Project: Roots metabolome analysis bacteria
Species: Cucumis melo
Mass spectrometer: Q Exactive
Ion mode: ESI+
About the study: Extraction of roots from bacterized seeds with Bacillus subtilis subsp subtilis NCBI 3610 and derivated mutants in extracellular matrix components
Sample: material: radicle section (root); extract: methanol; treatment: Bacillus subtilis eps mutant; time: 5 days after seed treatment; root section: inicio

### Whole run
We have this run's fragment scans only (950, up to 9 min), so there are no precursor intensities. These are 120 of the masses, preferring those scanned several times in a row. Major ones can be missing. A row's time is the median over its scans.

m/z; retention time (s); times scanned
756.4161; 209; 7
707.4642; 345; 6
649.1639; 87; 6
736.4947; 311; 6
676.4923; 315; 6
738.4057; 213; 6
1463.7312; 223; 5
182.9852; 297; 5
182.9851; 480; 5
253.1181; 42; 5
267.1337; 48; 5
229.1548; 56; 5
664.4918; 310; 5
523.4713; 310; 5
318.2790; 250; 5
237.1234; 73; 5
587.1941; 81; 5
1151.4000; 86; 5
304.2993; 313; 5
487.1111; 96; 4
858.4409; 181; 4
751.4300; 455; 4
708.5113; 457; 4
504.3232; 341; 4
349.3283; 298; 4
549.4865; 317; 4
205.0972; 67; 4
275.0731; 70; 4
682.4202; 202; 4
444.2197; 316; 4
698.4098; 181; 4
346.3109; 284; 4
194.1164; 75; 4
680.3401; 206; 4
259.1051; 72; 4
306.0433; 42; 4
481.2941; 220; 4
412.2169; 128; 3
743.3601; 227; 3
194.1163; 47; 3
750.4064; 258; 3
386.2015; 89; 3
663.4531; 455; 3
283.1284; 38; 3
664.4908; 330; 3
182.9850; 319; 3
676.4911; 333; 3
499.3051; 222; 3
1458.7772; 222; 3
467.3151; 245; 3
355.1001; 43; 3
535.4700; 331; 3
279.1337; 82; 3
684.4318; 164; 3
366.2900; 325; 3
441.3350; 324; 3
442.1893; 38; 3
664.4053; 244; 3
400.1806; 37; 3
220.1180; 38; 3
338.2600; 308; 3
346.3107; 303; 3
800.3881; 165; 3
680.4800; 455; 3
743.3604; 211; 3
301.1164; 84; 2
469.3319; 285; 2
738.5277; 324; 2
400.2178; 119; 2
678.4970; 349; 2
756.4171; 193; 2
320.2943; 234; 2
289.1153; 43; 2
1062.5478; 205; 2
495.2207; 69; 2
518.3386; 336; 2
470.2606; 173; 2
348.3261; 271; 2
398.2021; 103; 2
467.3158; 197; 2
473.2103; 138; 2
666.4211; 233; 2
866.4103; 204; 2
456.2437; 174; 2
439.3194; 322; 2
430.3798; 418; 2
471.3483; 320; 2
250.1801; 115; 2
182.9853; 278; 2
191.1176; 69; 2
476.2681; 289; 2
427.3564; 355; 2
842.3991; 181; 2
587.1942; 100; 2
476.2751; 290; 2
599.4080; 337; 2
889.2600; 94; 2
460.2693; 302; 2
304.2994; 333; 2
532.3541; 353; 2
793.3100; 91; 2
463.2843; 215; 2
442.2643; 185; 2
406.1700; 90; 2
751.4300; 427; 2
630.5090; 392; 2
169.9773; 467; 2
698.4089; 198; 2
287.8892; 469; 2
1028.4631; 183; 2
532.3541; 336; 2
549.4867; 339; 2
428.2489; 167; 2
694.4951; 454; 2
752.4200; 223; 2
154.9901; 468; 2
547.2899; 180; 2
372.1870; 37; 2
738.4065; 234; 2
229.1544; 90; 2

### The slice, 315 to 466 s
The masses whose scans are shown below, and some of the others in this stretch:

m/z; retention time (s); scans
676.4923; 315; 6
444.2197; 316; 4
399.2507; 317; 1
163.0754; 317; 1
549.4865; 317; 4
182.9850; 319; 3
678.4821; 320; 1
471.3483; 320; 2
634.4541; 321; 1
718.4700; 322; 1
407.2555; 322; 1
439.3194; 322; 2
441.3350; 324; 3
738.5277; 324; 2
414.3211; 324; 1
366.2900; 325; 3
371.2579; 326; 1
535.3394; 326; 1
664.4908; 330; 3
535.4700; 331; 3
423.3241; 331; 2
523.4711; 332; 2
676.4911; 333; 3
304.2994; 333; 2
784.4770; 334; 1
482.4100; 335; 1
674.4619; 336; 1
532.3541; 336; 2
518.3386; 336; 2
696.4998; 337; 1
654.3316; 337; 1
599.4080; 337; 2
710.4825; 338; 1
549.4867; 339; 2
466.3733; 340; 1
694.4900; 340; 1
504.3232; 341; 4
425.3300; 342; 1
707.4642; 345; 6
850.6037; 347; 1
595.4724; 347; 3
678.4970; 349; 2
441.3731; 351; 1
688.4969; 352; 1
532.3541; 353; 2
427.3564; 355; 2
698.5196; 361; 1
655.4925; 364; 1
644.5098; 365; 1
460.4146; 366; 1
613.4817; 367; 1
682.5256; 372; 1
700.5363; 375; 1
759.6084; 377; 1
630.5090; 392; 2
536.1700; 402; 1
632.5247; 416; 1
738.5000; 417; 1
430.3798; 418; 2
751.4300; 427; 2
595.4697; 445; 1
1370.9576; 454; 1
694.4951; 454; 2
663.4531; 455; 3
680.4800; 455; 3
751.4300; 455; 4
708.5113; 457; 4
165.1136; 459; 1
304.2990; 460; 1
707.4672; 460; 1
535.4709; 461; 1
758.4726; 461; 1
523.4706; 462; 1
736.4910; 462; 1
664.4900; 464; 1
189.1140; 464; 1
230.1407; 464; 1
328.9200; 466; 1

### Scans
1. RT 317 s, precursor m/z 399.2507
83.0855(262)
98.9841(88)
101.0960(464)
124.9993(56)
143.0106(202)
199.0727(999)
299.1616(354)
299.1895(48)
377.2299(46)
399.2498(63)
Putatively Tri(butoxyethyl)phosphate (C18H39O7P, [M+H]+): CCCCOCCOP(=O)(OCCOCCCC)OCCOCCCC Stereochemistry is not determined. Class: Organic acids and derivatives > Organic phosphoric acids and derivatives.
Annotated peaks: 83.0855: C6H11+; 98.9841: H4O4P+; 101.0960: C6H13O+; 124.9993: C2H6O4P+; 143.0106: C2H8O5P+; 199.0727: C6H16O5P+; 299.1616: C12H28O6P+; 399.2498: precursor

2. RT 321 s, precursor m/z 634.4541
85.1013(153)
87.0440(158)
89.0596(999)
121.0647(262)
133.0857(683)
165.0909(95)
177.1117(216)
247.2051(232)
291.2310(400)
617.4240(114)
Neutral formula C33H60O10 ([M+NH4]+); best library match Nonoxynol-9, SMILES CCCCCCCCCc1ccc(OCCOCCOCCOCCOCCOCCOCCOCCOCCO)cc1. Class: Benzenoids / Phenol ethers.
Annotated peaks: 85.1013: C6H13+ (piece *CCCCCC); 87.0440: C4H7O2+; 89.0596: C4H9O2+ (piece *CCOCCO); 121.0647: C8H9O+; 133.0857: C6H13O3+ (piece *CCOCCOCCO); 165.0909: C10H13O2+; 177.1117: C8H17O4+ (piece *CCOCCOCCOCCO); 247.2051: C17H27O+ (piece *CCOc1ccc(CCCCCCCCC)cc1); 291.2310: C19H31O2+ (piece *CCOCCOc1ccc(CCCCCCCCC)cc1); 617.4240: C33H61O10+ loss of NH3

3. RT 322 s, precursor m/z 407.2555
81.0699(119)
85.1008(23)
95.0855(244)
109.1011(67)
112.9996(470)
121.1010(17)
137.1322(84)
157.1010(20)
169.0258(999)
C20H40O6P+; most likely C20H39O6P as [M+H]+. No structure assigned. Confidence 0.80.
Structure candidates, most likely first: CCCCCCCCCCCCCCCC(=O)OCC1COP(=O)(OC)O1 as [M+H]+ (in silico) (0.16); CCCCCCCCCCCCCCCC(=O)OCC(O)COP(=O)(O)OC as [M+H-H2O]+ (0.09); none of these (0.75)
Annotated peaks: 81.0699: C6H9+; 95.0855: C7H11+; 109.1011: C8H13+; 112.9996: CH6O4P+; 137.1322: C10H17+; 169.0258: C4H10O5P+

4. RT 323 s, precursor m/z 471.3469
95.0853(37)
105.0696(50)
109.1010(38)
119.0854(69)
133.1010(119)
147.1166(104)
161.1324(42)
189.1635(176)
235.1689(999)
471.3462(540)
[M+H]+ of C30H46O4, probably enoxolone, CC1(C(=O)O)CCC2(C)CCC3(C)C(=CC(=O)C4C5(C)CCC(O)C(C)(C)C5CCC43C)C2C1. Confidence 0.72. Likely class: Prenol lipids.
Structure candidates for C30H46O4 [M+H]+, most likely first: enoxolone, CC1(C(=O)O)CCC2(C)CCC3(C)C(=CC(=O)C4C5(C)CCC(O)C(C)(C)C5CCC43C)C2C1 (0.72); Obtusilin, CC1CCC2(C(=O)O)CCC3(C)C(=CC(=O)C4C5(C)CCC(O)C(C)(C)C5CCC43C)C2C1C (0.09); CC1(C)CCC2(C(=O)O)CCC3(C)C(=CC(=O)C4C5(C)CCC(O)C(C)(C)C5CCC43C)C2C1 (0.05); Koetjapic acid, C=C(C)C1CCC2(C)C(CC=C3C4CC(C)(C(=O)O)CCC4(C)CCC32C)C1(C)CCC(=O)O (0.04); none of these (0.10)
Annotated peaks: 105.0696: C8H9+; 119.0854: C9H11+; 133.1010: C10H13+; 147.1166: C11H15+; 161.1324: C12H17+; 189.1635: C14H21+; 235.1689: C15H23O2+; 471.3462: precursor

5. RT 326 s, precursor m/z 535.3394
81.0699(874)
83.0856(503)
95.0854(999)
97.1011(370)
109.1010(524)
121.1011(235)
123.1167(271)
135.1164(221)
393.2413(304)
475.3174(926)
Likely the lipid PA 24:1 (C27H51O8P, [M+H]+). Confidence 0.71.
Annotated peaks: 81.0699: C6H9+; 83.0856: C6H11+; 95.0854: C7H11+; 97.1011: C7H13+; 109.1010: C8H13+; 121.1011: C9H13+; 123.1167: C9H15+; 135.1164: C10H15+; 393.2413: C19H38O6P+; 475.3174: C25H48O6P+ loss of C2H4O2

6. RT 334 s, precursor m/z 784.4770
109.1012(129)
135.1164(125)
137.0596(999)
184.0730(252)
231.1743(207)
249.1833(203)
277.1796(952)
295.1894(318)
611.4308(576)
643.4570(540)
Precursor loses C2H8NO4P to 643.4570. Small ions: 135.1164 C10H15+, 109.1012 C8H13+. Formula: undetermined. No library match.

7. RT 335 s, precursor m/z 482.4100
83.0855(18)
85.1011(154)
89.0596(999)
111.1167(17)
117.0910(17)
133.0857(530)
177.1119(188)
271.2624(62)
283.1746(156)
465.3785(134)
Small ions: 133.0857 C6H13O3+, 89.0596 C4H9O2+, 85.1011 C6H13+. Formula: undetermined. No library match.

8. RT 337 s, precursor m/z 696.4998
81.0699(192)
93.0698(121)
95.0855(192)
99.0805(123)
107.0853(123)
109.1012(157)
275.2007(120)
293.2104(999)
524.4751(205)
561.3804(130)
Small ions: 109.1012 C8H13+, 107.0853 C8H11+, 99.0805 C6H11O+, 95.0855 C7H11+, 93.0698 C7H9+, 81.0699 C6H9+. Formula: undetermined. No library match.

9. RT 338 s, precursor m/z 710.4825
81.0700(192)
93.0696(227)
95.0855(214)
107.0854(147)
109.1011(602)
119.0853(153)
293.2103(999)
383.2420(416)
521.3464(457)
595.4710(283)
Tentative composition C39H68NO10+. Confidence 0.53.
Annotated peaks: 81.0700: C6H9+; 93.0696: C7H9+; 95.0855: C7H11+; 107.0854: C8H11+; 109.1011: C8H13+; 119.0853: C9H11+; 293.2103: C18H29O3+; 383.2420: C21H35O6+; 521.3464: C30H49O7+

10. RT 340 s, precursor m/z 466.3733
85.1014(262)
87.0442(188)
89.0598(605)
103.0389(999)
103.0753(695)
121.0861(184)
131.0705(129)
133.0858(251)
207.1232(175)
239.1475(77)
Tentative composition C24H52NO7+. Confidence 0.52.
Structure candidates for C24H48O7 [M+NH4]+, most likely first: CCCCCCCCCCCCCCOCCOCCOCCOCCOCC(=O)O (0.31); none of these (0.69)
Annotated peaks: 85.1014: C6H13+; 87.0442: C4H7O2+; 103.0389: C4H7O3+; 103.0753: C5H11O2+; 121.0861: C5H13O3+; 131.0705: C6H11O3+; 207.1232: C9H19O5+; 239.1475: C10H23O6+

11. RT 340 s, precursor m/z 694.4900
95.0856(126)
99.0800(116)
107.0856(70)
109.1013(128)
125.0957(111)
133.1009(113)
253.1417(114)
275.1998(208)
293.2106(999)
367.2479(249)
C39H68NO9+; most likely C39H64O9 as [M+NH4]+. No structure assigned. Confidence 0.82.
Annotated peaks: 95.0856: C7H11+; 99.0800: C6H11O+; 107.0856: C8H11+; 109.1013: C8H13+; 125.0957: C8H13O+; 133.1009: C10H13+; 275.1998: C18H27O2+; 293.2106: C18H29O3+; 367.2479: C21H35O5+

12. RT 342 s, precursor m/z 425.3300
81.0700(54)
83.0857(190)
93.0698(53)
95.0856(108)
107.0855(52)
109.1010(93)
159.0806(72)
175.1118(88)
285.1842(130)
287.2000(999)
Small ions: 109.1010 C8H13+, 107.0855 C8H11+, 95.0856 C7H11+, 93.0698 C7H9+, 83.0857 C6H11+, 81.0700 C6H9+. Formula: undetermined. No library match.

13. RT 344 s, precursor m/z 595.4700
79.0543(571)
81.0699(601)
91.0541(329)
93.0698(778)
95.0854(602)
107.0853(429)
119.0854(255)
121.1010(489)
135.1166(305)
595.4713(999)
Ion formula C39H63O4+; adduct and structure open. Confidence 1.00. Likely class: Glycerolipids.
Annotated peaks: 79.0543: C6H7+; 81.0699: C6H9+; 91.0541: C7H7+; 93.0698: C7H9+; 95.0854: C7H11+; 107.0853: C8H11+; 119.0854: C9H11+; 121.1010: C9H13+; 135.1166: C10H15+; 595.4713: precursor

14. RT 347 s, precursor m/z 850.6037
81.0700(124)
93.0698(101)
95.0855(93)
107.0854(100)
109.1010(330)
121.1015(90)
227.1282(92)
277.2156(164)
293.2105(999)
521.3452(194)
Small ions: 121.1015 C9H13+, 109.1010 C8H13+, 107.0854 C8H11+, 95.0855 C7H11+, 93.0698 C7H9+, 81.0700 C6H9+. Formula: undetermined. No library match.

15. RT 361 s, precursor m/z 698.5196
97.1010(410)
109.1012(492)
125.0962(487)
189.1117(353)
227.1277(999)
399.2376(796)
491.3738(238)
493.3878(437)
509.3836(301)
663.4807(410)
Tentative composition C39H72NO9+.
Annotated peaks: 97.1010: C7H13+; 109.1012: C8H13+; 125.0962: C8H13O+; 189.1117: C9H17O4+; 227.1277: C12H19O4+; 399.2376: C21H35O7+; 491.3738: C30H51O5+; 493.3878: C30H53O5+; 509.3836: C30H53O6+; 663.4807: C39H67O8+ loss of H2O + NH3

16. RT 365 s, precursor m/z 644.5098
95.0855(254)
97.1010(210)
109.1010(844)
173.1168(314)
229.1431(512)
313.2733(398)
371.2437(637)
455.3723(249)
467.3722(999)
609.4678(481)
Tentative composition C36H70NO8+.
Annotated peaks: 95.0855: C7H11+; 97.1010: C7H13+; 109.1010: C8H13+; 173.1168: C9H17O3+; 229.1431: C12H21O4+; 313.2733: C19H37O3+; 371.2437: C20H35O6+; 455.3723: C27H51O5+; 467.3722: C28H51O5+

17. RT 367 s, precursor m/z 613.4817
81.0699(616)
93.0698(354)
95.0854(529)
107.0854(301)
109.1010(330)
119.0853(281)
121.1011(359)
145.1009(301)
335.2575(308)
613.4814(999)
C39H65O5+; most likely C39H64O5 as [M+H]+. No structure assigned. Confidence 0.94. Likely class: Glycerolipids.
Annotated peaks: 81.0699: C6H9+; 93.0698: C7H9+; 95.0854: C7H11+; 107.0854: C8H11+; 109.1010: C8H13+; 119.0853: C9H11+; 121.1011: C9H13+; 145.1009: C11H13+; 335.2575: C21H35O3+; 613.4814: precursor

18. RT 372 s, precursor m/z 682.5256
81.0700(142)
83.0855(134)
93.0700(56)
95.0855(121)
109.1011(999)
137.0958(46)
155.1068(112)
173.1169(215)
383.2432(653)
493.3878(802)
Tentative composition C39H72NO8+.
Annotated peaks: 81.0700: C6H9+; 83.0855: C6H11+; 93.0700: C7H9+; 95.0855: C7H11+; 109.1011: C8H13+; 137.0958: C9H13O+; 155.1068: C9H15O2+; 173.1169: C9H17O3+; 383.2432: C21H35O6+; 493.3878: C30H53O5+

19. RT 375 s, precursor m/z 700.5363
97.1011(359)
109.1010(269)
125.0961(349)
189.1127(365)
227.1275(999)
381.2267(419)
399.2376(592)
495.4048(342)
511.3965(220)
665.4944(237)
Tentative composition C39H74NO9+.
Annotated peaks: 97.1011: C7H13+; 109.1010: C8H13+; 125.0961: C8H13O+; 189.1127: C9H17O4+; 227.1275: C12H19O4+; 381.2267: C21H33O6+; 399.2376: C21H35O7+; 495.4048: C30H55O5+; 511.3965: C30H55O6+

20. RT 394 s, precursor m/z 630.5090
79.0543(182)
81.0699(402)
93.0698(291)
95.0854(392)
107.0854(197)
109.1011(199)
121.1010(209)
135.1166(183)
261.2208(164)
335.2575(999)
[M+NH4]+ of DG 18:3_18:3, C39H64O5 (rule-based lipid annotation).
Annotated peaks: 79.0543: C6H7+; 81.0699: C6H9+; 93.0698: C7H9+; 95.0854: C7H11+; 107.0854: C8H11+; 109.1011: C8H13+; 121.1010: C9H13+; 135.1166: C10H15+; 261.2208: C18H29O+; 335.2575: C21H35O3+

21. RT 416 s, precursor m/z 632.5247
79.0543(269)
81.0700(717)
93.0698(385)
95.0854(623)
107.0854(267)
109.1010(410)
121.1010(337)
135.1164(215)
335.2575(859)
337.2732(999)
Lipid: DG 18:2_18:3 (C39H66O5, [M+NH4]+). Double-bond positions are not determined.
Annotated peaks: 79.0543: C6H7+; 81.0700: C6H9+; 93.0698: C7H9+; 95.0854: C7H11+; 107.0854: C8H11+; 109.1010: C8H13+; 121.1010: C9H13+; 135.1164: C10H15+; 335.2575: C21H35O3+; 337.2732: C21H37O3+

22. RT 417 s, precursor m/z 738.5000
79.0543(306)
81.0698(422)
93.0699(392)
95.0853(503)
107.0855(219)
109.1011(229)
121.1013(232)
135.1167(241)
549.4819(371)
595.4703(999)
Tentative composition C39H74NNaO8P+. Another ion of the same compound would help confirm this. Confidence 0.77.
Annotated peaks: 79.0543: C6H7+; 81.0698: C6H9+; 93.0699: C7H9+; 95.0853: C7H11+; 107.0855: C8H11+; 109.1011: C8H13+; 121.1013: C9H13+; 135.1167: C10H15+

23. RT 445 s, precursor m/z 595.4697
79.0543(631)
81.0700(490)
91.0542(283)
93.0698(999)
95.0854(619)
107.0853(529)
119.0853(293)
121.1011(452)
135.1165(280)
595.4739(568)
Ion formula C39H63O4+; adduct and structure open. Confidence 1.00. Likely class: Glycerolipids.
Annotated peaks: 79.0543: C6H7+; 81.0700: C6H9+; 91.0542: C7H7+; 93.0698: C7H9+; 95.0854: C7H11+; 107.0853: C8H11+; 119.0853: C9H11+; 121.1011: C9H13+; 135.1165: C10H15+; 595.4739: precursor

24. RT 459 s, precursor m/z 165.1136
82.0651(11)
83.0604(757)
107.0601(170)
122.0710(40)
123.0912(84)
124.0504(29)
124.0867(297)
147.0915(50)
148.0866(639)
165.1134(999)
Ion formula C8H13N4+; adduct and structure open. Confidence 1.00.
Annotated peaks: 83.0604: C4H7N2+ loss of C4H6N2; 107.0601: C6H7N2+ loss of C2H6N2; 122.0710: C6H8N3+ loss of C2H5N; 123.0912: C7H11N2+ loss of CH2N2; 124.0867: C6H10N3+ loss of C2H3N; 148.0866: C8H10N3+ loss of NH3; 165.1134: precursor

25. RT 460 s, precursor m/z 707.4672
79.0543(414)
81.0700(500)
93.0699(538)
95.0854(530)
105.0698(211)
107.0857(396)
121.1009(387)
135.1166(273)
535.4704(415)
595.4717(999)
Tentatively CCC=CCC=CCC=CCCCCCCCC(=O)OCC(COP(=O)(O)OC)OC(=O)CCCCCCCC=CCC=CCC=CCC or a related isomer (C40H67O8P, [M+H]+). Confidence 0.55.
Annotated peaks: 79.0543: C6H7+; 81.0700: C6H9+; 93.0699: C7H9+; 95.0854: C7H11+; 105.0698: C8H9+; 107.0857: C8H11+; 121.1009: C9H13+; 135.1166: C10H15+; 535.4704: C34H63O4+; 595.4717: C39H63O4+

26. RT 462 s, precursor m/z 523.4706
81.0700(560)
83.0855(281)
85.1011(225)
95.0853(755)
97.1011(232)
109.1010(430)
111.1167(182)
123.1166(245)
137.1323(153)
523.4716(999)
Tentative composition C33H63O4+. Confidence 0.66.
Annotated peaks: 81.0700: C6H9+; 83.0855: C6H11+; 85.1011: C6H13+; 95.0853: C7H11+; 97.1011: C7H13+; 109.1010: C8H13+; 111.1167: C8H15+; 123.1166: C9H15+; 137.1323: C10H17+; 523.4716: precursor

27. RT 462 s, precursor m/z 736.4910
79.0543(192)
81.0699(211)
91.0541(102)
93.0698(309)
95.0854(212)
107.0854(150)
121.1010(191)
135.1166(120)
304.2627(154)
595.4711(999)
phosphatidylethanolamine; PE 36:6; C41H70NO8P; [M+H]+.
Annotated peaks: 79.0543: C6H7+; 81.0699: C6H9+; 91.0541: C7H7+; 93.0698: C7H9+; 95.0854: C7H11+; 107.0854: C8H11+; 121.1010: C9H13+; 135.1166: C10H15+; 304.2627: C20H34NO+; 595.4711: C39H63O4+

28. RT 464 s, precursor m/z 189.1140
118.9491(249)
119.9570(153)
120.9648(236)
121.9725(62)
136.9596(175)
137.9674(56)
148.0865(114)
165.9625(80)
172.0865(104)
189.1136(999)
Reads as inorganic or metal-containing ion. Confidence 0.80.

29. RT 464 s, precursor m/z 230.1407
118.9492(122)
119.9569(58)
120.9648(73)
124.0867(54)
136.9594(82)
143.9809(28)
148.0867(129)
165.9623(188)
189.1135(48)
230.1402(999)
Tentative composition C12H16N5+. The call may need more than this one scan.

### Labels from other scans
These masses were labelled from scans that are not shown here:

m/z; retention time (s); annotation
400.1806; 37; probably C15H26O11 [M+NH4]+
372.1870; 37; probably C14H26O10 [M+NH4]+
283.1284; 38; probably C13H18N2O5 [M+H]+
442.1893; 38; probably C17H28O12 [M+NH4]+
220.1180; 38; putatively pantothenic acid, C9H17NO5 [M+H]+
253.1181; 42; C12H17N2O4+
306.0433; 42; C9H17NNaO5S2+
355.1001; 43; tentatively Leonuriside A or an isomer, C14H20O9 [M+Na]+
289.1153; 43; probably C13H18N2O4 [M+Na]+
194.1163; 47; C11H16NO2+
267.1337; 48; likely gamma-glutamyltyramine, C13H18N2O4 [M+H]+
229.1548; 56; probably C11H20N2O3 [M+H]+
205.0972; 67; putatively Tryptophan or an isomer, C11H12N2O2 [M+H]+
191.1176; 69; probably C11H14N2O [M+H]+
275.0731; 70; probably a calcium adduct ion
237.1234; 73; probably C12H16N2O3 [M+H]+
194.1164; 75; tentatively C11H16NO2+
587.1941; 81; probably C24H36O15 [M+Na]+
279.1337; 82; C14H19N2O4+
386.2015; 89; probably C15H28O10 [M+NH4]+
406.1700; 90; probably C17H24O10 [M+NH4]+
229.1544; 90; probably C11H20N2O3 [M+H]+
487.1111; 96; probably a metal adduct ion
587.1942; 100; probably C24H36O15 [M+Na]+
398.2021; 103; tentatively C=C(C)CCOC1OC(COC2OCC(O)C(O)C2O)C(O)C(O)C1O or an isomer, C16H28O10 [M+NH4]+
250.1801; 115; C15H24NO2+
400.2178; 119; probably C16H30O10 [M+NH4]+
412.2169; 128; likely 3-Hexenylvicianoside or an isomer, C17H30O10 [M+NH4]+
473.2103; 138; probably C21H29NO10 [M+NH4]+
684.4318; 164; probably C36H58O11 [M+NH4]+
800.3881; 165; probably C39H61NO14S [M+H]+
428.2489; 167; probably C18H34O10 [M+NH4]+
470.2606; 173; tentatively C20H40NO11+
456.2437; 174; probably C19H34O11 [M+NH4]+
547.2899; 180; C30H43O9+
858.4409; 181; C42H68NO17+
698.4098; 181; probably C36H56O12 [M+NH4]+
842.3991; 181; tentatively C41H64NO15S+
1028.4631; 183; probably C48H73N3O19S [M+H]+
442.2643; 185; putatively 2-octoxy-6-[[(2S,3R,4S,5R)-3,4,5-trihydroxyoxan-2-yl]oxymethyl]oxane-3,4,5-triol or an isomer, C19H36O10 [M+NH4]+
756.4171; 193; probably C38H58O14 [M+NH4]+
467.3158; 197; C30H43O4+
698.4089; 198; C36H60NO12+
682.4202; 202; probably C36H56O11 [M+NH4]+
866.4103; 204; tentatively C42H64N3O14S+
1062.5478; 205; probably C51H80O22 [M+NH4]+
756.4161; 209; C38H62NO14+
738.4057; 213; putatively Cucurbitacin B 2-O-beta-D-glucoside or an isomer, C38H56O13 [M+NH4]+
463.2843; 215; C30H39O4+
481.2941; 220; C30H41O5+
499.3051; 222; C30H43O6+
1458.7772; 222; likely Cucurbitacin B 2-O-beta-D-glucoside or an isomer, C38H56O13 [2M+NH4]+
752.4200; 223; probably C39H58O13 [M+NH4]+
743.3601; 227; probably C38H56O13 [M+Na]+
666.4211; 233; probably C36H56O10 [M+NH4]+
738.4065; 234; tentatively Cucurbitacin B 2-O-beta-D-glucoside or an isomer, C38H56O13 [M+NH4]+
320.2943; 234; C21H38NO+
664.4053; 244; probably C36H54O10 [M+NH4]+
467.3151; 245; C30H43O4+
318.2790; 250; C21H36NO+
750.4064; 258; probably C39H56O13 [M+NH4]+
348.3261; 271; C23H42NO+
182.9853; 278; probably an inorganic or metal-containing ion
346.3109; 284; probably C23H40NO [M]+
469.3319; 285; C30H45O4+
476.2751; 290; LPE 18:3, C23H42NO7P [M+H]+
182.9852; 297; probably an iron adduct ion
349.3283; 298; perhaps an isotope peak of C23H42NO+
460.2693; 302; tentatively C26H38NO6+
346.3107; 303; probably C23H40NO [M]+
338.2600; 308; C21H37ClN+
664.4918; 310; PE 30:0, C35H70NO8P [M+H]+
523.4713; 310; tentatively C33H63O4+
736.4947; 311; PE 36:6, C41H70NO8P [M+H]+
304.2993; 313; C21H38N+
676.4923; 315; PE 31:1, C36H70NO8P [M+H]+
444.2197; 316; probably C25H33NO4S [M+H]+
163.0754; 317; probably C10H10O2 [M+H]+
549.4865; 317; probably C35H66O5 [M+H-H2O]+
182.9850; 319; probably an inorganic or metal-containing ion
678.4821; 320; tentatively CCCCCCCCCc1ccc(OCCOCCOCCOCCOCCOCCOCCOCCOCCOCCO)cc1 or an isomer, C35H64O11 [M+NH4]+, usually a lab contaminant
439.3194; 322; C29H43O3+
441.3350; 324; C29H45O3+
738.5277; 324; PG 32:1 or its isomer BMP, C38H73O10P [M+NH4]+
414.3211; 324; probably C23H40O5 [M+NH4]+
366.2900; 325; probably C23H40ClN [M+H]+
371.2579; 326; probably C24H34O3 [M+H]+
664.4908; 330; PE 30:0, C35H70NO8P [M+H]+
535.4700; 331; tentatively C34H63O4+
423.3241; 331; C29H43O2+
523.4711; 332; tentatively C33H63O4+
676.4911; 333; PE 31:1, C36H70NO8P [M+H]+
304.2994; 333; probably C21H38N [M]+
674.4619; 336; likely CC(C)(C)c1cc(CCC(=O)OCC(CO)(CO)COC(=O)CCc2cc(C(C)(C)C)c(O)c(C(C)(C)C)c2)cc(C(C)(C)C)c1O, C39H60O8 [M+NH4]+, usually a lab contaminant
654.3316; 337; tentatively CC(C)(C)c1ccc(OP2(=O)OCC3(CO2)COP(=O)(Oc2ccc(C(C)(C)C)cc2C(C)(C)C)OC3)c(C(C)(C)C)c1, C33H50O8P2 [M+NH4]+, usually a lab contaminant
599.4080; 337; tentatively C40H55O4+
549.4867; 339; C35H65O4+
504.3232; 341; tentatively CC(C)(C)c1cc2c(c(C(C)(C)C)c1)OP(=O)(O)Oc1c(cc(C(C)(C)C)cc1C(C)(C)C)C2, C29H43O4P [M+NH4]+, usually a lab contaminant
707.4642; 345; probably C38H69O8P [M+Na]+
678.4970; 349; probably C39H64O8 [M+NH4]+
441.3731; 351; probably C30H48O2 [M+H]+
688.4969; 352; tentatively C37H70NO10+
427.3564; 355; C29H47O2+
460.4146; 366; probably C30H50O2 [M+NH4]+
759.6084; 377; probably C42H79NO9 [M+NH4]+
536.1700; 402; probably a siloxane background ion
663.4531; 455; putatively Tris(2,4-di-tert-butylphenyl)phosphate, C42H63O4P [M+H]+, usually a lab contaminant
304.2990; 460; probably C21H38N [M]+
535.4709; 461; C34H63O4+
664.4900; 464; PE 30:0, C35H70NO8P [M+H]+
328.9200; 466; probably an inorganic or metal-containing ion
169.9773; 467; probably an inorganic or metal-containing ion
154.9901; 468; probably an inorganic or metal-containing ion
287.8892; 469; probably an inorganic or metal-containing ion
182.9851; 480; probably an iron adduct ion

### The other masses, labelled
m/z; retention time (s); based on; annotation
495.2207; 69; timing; probably [2M+Na]+ of the molecule that gives 237.1234 (C12H16N2O3)
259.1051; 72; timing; probably [M+Na]+ of the molecule that gives 237.1234 (C12H16N2O3)
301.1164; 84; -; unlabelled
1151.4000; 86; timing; probably [2M+Na]+ of the molecule that gives 587.1941 (C24H36O15)
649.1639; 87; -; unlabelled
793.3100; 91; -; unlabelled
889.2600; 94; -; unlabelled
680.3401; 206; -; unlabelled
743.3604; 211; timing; probably [M+Na]+ of the molecule that gives 738.4057 (putatively Cucurbitacin B 2-O-beta-D-glucoside or an isomer)
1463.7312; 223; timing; probably [2M+Na]+ of the molecule that gives 1458.7772 (likely Cucurbitacin B 2-O-beta-D-glucoside or an isomer)
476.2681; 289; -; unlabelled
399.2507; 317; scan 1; putatively Tri(butoxyethyl)phosphate, C18H39O7P [M+H]+, usually a lab contaminant
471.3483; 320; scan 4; likely enoxolone, C30H46O4 [M+H]+
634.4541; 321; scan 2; putatively Nonoxynol-9, C33H60O10 [M+NH4]+, usually a lab contaminant
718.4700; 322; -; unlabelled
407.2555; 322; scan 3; probably C20H39O6P [M+H]+
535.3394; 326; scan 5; likely PA 24:1, C27H51O8P [M+H]+
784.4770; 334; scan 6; unlabelled
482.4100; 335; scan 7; unlabelled
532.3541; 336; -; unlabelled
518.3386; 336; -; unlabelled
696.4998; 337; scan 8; unlabelled
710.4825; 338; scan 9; tentatively C39H68NO10+
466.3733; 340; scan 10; tentatively C24H52NO7+
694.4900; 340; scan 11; probably C39H64O9 [M+NH4]+
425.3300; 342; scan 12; unlabelled
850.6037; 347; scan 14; unlabelled
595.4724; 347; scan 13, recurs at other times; C39H63O4+ (perhaps background, or a peak's tail)
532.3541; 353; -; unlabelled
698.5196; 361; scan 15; tentatively C39H72NO9+
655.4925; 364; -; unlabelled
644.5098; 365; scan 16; tentatively C36H70NO8+
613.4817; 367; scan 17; probably C39H64O5 [M+H]+
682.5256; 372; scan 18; tentatively C39H72NO8+
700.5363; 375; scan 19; tentatively C39H74NO9+
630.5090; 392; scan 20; DG 18:3_18:3, C39H64O5 [M+NH4]+
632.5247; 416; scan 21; DG 18:2_18:3, C39H66O5 [M+NH4]+
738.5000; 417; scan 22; tentatively C39H74NNaO8P+
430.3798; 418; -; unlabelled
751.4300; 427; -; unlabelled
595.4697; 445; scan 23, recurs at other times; C39H63O4+ (perhaps background, or a peak's tail)
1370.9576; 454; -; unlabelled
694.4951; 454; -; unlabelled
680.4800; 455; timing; probably [M+NH4]+ of the molecule that gives 663.4531 (putatively Tris(2,4-di-tert-butylphenyl)phosphate), usually a lab contaminant
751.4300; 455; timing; probably [M+2Na-H]+ of the molecule that gives 707.4672 (C40H67O8P)
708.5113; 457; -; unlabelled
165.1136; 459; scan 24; C8H13N4+
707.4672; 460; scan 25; tentatively CCC=CCC=CCC=CCCCCCCCC(=O)OCC(COP(=O)(O)OC)OC(=O)CCCCCCCC=CCC=CCC=CCC or an isomer, C40H67O8P [M+H]+
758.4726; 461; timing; probably [M+Na]+ of the molecule that gives 736.4910 (PE 36:6)
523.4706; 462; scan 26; tentatively C33H63O4+
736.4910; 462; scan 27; PE 36:6, C41H70NO8P [M+H]+
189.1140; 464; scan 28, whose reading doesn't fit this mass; unlabelled
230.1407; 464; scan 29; tentatively C12H16N5+

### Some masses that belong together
- At 73 s, 3 masses probably come from one molecule, C12H16N2O3: 237.1234 [M+H]+, 259.1051 [M+Na]+ and 495.2207 [2M+Na]+.
- At 81 s, 2 masses probably come from one molecule, C24H36O15: 587.1941 [M+Na]+ and 1151.4000 [2M+Na]+.
- At 213 s, 2 masses probably come from one molecule, putatively Cucurbitacin B 2-O-beta-D-glucoside or an isomer (C38H56O13): 738.4057 [M+NH4]+ and 743.3604 [M+Na]+.
- At 222 s, 2 masses probably come from one molecule, likely Cucurbitacin B 2-O-beta-D-glucoside or an isomer (C38H56O13): 1458.7772 [2M+NH4]+ and 1463.7312 [2M+Na]+.
- At 455 s, 2 masses probably come from one molecule, putatively Tris(2,4-di-tert-butylphenyl)phosphate (C42H63O4P), usually a lab contaminant: 663.4531 [M+H]+ and 680.4800 [M+NH4]+.
- At 460 s, 2 masses probably come from one molecule, tentatively CCC=CCC=CCC=CCCCCCCCC(=O)OCC(COP(=O)(O)OC)OC(=O)CCCCCCCC=CCC=CCC=CCC or an isomer (C40H67O8P): 707.4672 [M+H]+ and 751.4300 [M+2Na-H]+.
- At 462 s, 2 masses probably come from one molecule, PE 36:6 (C41H70NO8P): 736.4910 [M+H]+ and 758.4726 [M+Na]+.